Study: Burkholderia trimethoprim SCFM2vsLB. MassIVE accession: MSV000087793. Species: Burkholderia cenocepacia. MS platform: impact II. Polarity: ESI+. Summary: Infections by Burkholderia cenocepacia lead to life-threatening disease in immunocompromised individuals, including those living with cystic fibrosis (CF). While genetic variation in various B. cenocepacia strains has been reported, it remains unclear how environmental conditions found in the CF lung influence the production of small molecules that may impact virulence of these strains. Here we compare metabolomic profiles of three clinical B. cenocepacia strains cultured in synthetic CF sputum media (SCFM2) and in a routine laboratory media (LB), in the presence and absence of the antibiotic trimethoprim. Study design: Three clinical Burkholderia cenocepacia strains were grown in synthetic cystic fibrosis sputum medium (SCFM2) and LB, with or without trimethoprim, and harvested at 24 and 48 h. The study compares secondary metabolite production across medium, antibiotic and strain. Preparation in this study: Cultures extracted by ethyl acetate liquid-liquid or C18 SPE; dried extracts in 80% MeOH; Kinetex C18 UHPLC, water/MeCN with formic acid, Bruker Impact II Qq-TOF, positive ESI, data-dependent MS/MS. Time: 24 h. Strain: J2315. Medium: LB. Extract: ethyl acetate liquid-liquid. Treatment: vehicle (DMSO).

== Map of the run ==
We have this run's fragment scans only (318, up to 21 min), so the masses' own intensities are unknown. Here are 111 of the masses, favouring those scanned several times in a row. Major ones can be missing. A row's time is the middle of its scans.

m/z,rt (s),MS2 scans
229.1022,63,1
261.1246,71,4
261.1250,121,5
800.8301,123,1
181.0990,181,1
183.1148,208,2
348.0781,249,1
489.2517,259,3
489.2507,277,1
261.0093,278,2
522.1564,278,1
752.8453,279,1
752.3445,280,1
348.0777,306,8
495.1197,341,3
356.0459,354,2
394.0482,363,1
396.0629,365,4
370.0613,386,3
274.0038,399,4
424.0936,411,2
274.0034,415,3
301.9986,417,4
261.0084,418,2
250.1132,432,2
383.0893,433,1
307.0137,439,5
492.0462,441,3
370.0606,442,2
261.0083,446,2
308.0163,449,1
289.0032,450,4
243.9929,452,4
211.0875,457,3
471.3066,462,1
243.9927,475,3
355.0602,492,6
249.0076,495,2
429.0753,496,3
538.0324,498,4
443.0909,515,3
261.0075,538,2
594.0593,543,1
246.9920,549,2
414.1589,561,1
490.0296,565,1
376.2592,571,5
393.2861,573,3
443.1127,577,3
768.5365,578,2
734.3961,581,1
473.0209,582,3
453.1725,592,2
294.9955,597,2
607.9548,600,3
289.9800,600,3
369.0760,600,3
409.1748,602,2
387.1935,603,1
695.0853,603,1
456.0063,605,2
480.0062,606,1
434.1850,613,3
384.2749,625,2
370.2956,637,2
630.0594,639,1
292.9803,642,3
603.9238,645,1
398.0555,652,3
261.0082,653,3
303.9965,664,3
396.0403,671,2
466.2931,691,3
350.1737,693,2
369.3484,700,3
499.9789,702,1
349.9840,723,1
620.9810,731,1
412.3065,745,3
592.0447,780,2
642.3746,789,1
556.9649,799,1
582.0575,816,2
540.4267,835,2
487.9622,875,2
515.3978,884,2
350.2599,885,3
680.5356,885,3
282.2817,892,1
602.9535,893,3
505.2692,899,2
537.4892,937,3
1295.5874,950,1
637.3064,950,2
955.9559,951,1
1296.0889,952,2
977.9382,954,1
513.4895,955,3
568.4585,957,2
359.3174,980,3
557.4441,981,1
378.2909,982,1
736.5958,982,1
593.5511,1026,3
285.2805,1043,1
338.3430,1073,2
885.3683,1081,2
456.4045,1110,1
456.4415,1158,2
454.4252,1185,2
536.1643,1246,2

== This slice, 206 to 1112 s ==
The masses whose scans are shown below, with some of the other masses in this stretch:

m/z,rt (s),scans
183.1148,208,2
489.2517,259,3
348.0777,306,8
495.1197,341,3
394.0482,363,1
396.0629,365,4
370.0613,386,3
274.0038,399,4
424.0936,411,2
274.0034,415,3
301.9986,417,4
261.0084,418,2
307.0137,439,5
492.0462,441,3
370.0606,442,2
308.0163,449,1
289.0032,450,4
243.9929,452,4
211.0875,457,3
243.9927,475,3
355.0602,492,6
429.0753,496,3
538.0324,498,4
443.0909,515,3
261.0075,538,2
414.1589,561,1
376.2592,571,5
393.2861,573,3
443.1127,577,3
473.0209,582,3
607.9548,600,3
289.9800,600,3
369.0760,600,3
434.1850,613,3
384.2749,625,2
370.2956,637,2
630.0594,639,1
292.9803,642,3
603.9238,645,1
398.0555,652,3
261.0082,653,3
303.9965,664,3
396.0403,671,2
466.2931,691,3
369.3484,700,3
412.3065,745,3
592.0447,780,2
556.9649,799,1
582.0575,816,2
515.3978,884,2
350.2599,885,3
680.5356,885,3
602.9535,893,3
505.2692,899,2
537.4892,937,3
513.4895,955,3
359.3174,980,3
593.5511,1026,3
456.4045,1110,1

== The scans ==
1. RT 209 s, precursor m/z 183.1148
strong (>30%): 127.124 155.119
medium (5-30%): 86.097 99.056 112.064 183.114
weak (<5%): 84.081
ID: C9H15N2O2+; most likely C9H14N2O2 as [M+H]+. No structure assigned. Confidence 0.76.
Chance of each structure for C9H14N2O2 [M+H]+:
  Cyclo(dehydroala-Leu), C=C1NC(=O)C(CC(C)C)NC1=O: 25%
  Brevibactin B, CC=C1NC(=O)C(C(C)C)NC1=O: 4%
  none of these: 71%
Annotated peaks:
  84.081 C5H10N+ loss of C4H5NO2
  86.097 C5H12N+ loss of C4H3NO2
  99.056 C4H7N2O+ loss of C5H8O
  127.124 C7H15N2+ loss of C2O2
  155.119 C8H15N2O+ loss of CO
  183.114 C9H15N2O2+ (precursor)

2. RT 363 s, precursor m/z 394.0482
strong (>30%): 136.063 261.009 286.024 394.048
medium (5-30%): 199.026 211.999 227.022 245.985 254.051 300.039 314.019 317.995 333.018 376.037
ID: Reads as iron adduct ion (FeC15H18N2O7+). Confidence 0.59.

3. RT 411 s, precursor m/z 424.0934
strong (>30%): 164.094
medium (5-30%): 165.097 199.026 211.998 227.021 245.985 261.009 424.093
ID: No confident match or formula.

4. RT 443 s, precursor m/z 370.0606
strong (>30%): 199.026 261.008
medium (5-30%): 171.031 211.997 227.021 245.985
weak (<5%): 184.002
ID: Formula candidates: C15H16NO8S+, score 0.32.

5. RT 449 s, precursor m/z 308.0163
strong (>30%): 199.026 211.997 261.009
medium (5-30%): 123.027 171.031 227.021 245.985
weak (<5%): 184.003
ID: Tentatively CSc1c(O)c(SC)c(SC)c(O)c1CC(=O)O (C11H14O4S3, [M+H]+). Confidence 0.52. Likely class: Phenols. The selected precursor is its M+1 isotope peak.

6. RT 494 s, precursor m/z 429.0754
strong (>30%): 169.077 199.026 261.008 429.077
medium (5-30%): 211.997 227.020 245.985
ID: Formula candidates: C20H17N2O7S+, score 0.08.

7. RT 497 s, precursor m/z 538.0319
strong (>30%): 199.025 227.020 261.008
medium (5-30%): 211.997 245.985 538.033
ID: Formula candidates: C17H16NO19+, score 0.18.

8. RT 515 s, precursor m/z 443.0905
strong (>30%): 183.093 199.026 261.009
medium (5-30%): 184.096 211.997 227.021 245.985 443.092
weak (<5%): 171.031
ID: Formula candidates: C21H19N2O7S+, score 0.08.

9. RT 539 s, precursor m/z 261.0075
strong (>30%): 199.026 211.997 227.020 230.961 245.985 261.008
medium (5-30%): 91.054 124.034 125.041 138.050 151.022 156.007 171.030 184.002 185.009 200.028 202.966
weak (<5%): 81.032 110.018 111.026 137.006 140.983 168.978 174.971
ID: C10H13O2S3+; most likely C10H12O2S3 as [M+H]+. No structure assigned. Confidence 0.97. Likely class: Organooxygen compounds.
Annotated peaks:
  81.032 C5H5O+
  91.054 C7H7+
  111.026 C6H7S+
  125.041 C7H9S+
  137.006 C7H5OS+
  140.983 C6H5S2+
  151.022 C8H7OS+
  168.978 C7H5OS2+ loss of C3H8OS
  171.030 C8H11S2+ loss of C2H2O2S
  174.971 C6H7S3+ loss of C4H6O2
  185.009 C8H9OS2+ loss of C2H4OS
  199.026 C9H11OS2+ loss of CH2OS
  202.966 C7H7OS3+ loss of C3H6O
  227.020 C10H11O2S2+ loss of H2S
  230.961 C8H7O2S3+ loss of C2H6
  261.008 C10H13O2S3+ (precursor)

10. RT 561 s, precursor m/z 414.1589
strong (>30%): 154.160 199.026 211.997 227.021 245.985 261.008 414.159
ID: Low-mass fragments fit 154.160 C10H20N+. Formula candidates: C19H28NO7S+, score 0.26.

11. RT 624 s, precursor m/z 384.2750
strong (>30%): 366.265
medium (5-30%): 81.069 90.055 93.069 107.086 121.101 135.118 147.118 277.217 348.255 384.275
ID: C21H38NO5+; most likely C21H37NO5 as [M+H]+. No structure assigned. Confidence 0.87.
Annotated peaks:
  81.069 C6H9+
  90.055 C3H8NO2+
  93.069 C7H9+
  107.086 C8H11+
  121.101 C9H13+
  135.118 C10H15+
  147.118 C11H15+
  277.217 C18H29O2+
  348.255 C21H34NO3+ loss of 2 H2O
  366.265 C21H36NO4+ loss of H2O
  384.275 C21H38NO5+ (precursor)

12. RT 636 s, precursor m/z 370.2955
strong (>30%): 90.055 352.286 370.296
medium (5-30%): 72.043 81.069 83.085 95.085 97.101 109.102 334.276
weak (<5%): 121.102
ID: The ion is C21H40NO4+. Confidence 1.00.
Annotated peaks:
  72.043 C3H6NO+
  81.069 C6H9+
  83.085 C6H11+
  90.055 C3H8NO2+
  95.085 C7H11+
  97.101 C7H13+
  109.102 C8H13+
  121.102 C9H13+
  334.276 C21H36NO2+ loss of 2 H2O
  352.286 C21H38NO3+ loss of H2O
  370.296 C21H40NO4+ (precursor)

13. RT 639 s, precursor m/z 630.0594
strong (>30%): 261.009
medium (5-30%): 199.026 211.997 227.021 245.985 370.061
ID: Formula candidates: C24H24NO15S2+, score 0.08.

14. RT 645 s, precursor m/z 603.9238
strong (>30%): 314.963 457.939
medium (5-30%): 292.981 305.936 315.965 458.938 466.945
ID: Likely inorganic or metal-containing ion. Confidence 0.80.

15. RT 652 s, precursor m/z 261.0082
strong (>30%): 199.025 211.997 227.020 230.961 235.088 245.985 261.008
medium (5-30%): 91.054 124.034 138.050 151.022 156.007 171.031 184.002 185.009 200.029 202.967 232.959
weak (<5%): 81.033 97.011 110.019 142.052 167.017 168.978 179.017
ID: [M+H]+ of C10H12O2S3; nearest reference CSC1=C(C)C(=O)C(SC)=C(SC)C1=O, or a close isomer.
Annotated peaks:
  199.025 C9H11OS2+ loss of CH2OS
  227.020 C10H11O2S2+ loss of H2S
  230.961 C8H7O2S3+ loss of C2H6
  261.008 C10H13O2S3+ (precursor)

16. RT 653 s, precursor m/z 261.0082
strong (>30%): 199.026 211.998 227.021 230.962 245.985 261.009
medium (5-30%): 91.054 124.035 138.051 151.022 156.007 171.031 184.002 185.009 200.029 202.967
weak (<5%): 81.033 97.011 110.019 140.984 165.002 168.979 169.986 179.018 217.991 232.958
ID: The ion is C10H13O2S3+. Confidence 1.00. Likely class: Organooxygen compounds.
Annotated peaks:
  81.033 C5H5O+
  91.054 C7H7+
  97.011 C5H5S+
  140.984 C6H5S2+
  151.022 C8H7OS+
  171.031 C8H11S2+ loss of C2H2O2S
  185.009 C8H9OS2+ loss of C2H4OS
  199.026 C9H11OS2+ loss of CH2OS
  202.967 C7H7OS3+ loss of C3H6O
  227.021 C10H11O2S2+ loss of H2S
  230.962 C8H7O2S3+ loss of C2H6
  261.009 C10H13O2S3+ (precursor)

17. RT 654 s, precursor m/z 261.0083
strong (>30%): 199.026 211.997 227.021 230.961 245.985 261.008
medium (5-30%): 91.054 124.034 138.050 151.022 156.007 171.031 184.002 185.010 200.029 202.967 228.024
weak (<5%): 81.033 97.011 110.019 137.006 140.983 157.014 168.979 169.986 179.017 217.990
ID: The ion is C10H13O2S3+. Confidence 1.00. Likely class: Organooxygen compounds.
Annotated peaks:
  81.033 C5H5O+
  91.054 C7H7+
  97.011 C5H5S+
  137.006 C7H5OS+
  140.983 C6H5S2+
  151.022 C8H7OS+
  157.014 C7H9S2+
  168.979 C7H5OS2+ loss of C3H8OS
  171.031 C8H11S2+ loss of C2H2O2S
  179.017 C9H7O2S+
  185.010 C8H9OS2+ loss of C2H4OS
  199.026 C9H11OS2+ loss of CH2OS
  202.967 C7H7OS3+ loss of C3H6O
  227.021 C10H11O2S2+ loss of H2S
  230.961 C8H7O2S3+ loss of C2H6
  261.008 C10H13O2S3+ (precursor)

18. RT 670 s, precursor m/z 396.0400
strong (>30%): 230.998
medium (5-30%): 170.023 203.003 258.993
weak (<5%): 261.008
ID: Formula candidates: C13H18NO9S2+, score 0.08.

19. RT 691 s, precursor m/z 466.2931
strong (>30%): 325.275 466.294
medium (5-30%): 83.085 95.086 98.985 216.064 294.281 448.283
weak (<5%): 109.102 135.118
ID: [M+H]+ of LPE 17:1, C22H44NO7P (rule-based lipid annotation). The chain is known only by its carbons and double bonds.
Annotated peaks:
  83.085 C6H11+
  95.086 C7H11+
  98.985 H4O4P+
  109.102 C8H13+
  135.118 C10H15+
  294.281 C19H36NO+
  325.275 C20H37O3+
  448.283 C22H43NO6P+ loss of H2O
  466.294 C22H45NO7P+ (precursor)

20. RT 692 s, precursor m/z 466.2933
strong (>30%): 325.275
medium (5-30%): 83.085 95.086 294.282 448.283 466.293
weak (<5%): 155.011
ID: [M+H]+ of LPE 17:1, C22H44NO7P (rule-based lipid annotation). Double-bond position and branching are not determined.
Annotated peaks:
  83.085 C6H11+
  95.086 C7H11+
  294.282 C19H36NO+
  325.275 C20H37O3+
  448.283 C22H43NO6P+ loss of H2O
  466.293 C22H45NO7P+ (precursor)

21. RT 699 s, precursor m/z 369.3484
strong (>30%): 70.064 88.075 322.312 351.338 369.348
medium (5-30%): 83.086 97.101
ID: C22H45N2O2+; most likely C22H44N2O2 as [M+H]+. No structure assigned. Confidence 0.73.
Annotated peaks:
  70.064 C4H8N+
  83.086 C6H11+
  88.075 C4H10NO+
  97.101 C7H13+
  322.312 C21H40NO+ loss of CH5NO
  351.338 C22H43N2O+ loss of H2O
  369.348 C22H45N2O2+ (precursor)

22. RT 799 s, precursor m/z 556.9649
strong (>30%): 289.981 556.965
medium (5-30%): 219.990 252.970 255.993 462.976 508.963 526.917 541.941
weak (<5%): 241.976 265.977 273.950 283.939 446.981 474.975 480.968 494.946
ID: Likely inorganic or metal-containing ion. Confidence 0.80.

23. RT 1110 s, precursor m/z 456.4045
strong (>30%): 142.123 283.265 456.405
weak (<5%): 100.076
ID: Best ion formula, uncertain: C27H54NO4+. Confidence 0.73. Likely class: Fatty Acyls.
Annotated peaks:
  100.076 C5H10NO+
  142.123 C8H16NO+
  283.265 C18H35O2+
  456.405 C27H54NO4+ (precursor)

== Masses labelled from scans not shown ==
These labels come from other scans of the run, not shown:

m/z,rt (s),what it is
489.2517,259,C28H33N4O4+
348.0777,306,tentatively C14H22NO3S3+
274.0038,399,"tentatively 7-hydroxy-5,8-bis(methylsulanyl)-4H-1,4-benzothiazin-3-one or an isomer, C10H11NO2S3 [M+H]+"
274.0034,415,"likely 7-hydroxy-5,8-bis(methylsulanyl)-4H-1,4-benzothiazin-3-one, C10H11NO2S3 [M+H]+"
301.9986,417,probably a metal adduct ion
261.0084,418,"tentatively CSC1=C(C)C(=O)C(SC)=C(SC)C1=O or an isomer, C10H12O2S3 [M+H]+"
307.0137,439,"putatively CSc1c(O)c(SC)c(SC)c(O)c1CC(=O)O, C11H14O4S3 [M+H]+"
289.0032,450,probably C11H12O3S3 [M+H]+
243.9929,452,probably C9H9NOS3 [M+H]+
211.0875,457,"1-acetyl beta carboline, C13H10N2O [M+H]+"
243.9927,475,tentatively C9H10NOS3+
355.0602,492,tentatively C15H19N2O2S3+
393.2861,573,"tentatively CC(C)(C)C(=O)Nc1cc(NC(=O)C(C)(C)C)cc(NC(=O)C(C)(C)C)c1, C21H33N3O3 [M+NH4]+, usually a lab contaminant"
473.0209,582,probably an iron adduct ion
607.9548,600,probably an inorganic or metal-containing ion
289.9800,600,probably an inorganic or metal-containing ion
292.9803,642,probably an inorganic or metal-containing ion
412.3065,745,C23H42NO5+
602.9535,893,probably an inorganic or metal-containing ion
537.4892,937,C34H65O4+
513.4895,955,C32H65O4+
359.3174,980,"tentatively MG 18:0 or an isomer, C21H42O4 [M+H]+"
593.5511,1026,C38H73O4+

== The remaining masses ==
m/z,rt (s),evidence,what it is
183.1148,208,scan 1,probably C9H14N2O2 [M+H]+
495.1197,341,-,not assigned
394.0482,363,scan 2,probably an iron adduct ion
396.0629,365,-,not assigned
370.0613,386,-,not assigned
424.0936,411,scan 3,not assigned
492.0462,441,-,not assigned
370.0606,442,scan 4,not assigned
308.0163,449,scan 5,perhaps an isotope peak of C11H15O4S3+
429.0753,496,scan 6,not assigned
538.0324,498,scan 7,not assigned
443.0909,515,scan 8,not assigned
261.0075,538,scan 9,probably C10H12O2S3 [M+H]+
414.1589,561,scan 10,not assigned
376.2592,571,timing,"probably [M+H]+ of the molecule that gives 393.2861 (C21H33N3O3), usually a lab contaminant"
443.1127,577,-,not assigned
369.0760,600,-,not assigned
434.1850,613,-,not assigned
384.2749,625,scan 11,probably C21H37NO5 [M+H]+
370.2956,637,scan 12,C21H40NO4+
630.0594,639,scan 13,not assigned
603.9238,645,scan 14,probably an inorganic or metal-containing ion
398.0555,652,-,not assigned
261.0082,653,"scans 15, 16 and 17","tentatively CSC1=C(C)C(=O)C(SC)=C(SC)C1=O or an isomer, C10H12O2S3 [M+H]+"
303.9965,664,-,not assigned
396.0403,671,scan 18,not assigned
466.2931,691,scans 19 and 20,"LPE 17:1, C22H44NO7P [M+H]+"
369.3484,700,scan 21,probably C22H44N2O2 [M+H]+
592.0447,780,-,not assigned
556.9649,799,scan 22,probably an inorganic or metal-containing ion
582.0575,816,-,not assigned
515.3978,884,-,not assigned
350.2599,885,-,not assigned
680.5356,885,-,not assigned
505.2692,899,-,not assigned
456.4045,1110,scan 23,tentatively C27H54NO4+

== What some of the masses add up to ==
- At 573 s, 2 masses probably come from one molecule, tentatively CC(C)(C)C(=O)Nc1cc(NC(=O)C(C)(C)C)cc(NC(=O)C(C)(C)C)c1 (C21H33N3O3), usually a lab contaminant: 393.2861 [M+NH4]+ and 376.2592 [M+H]+.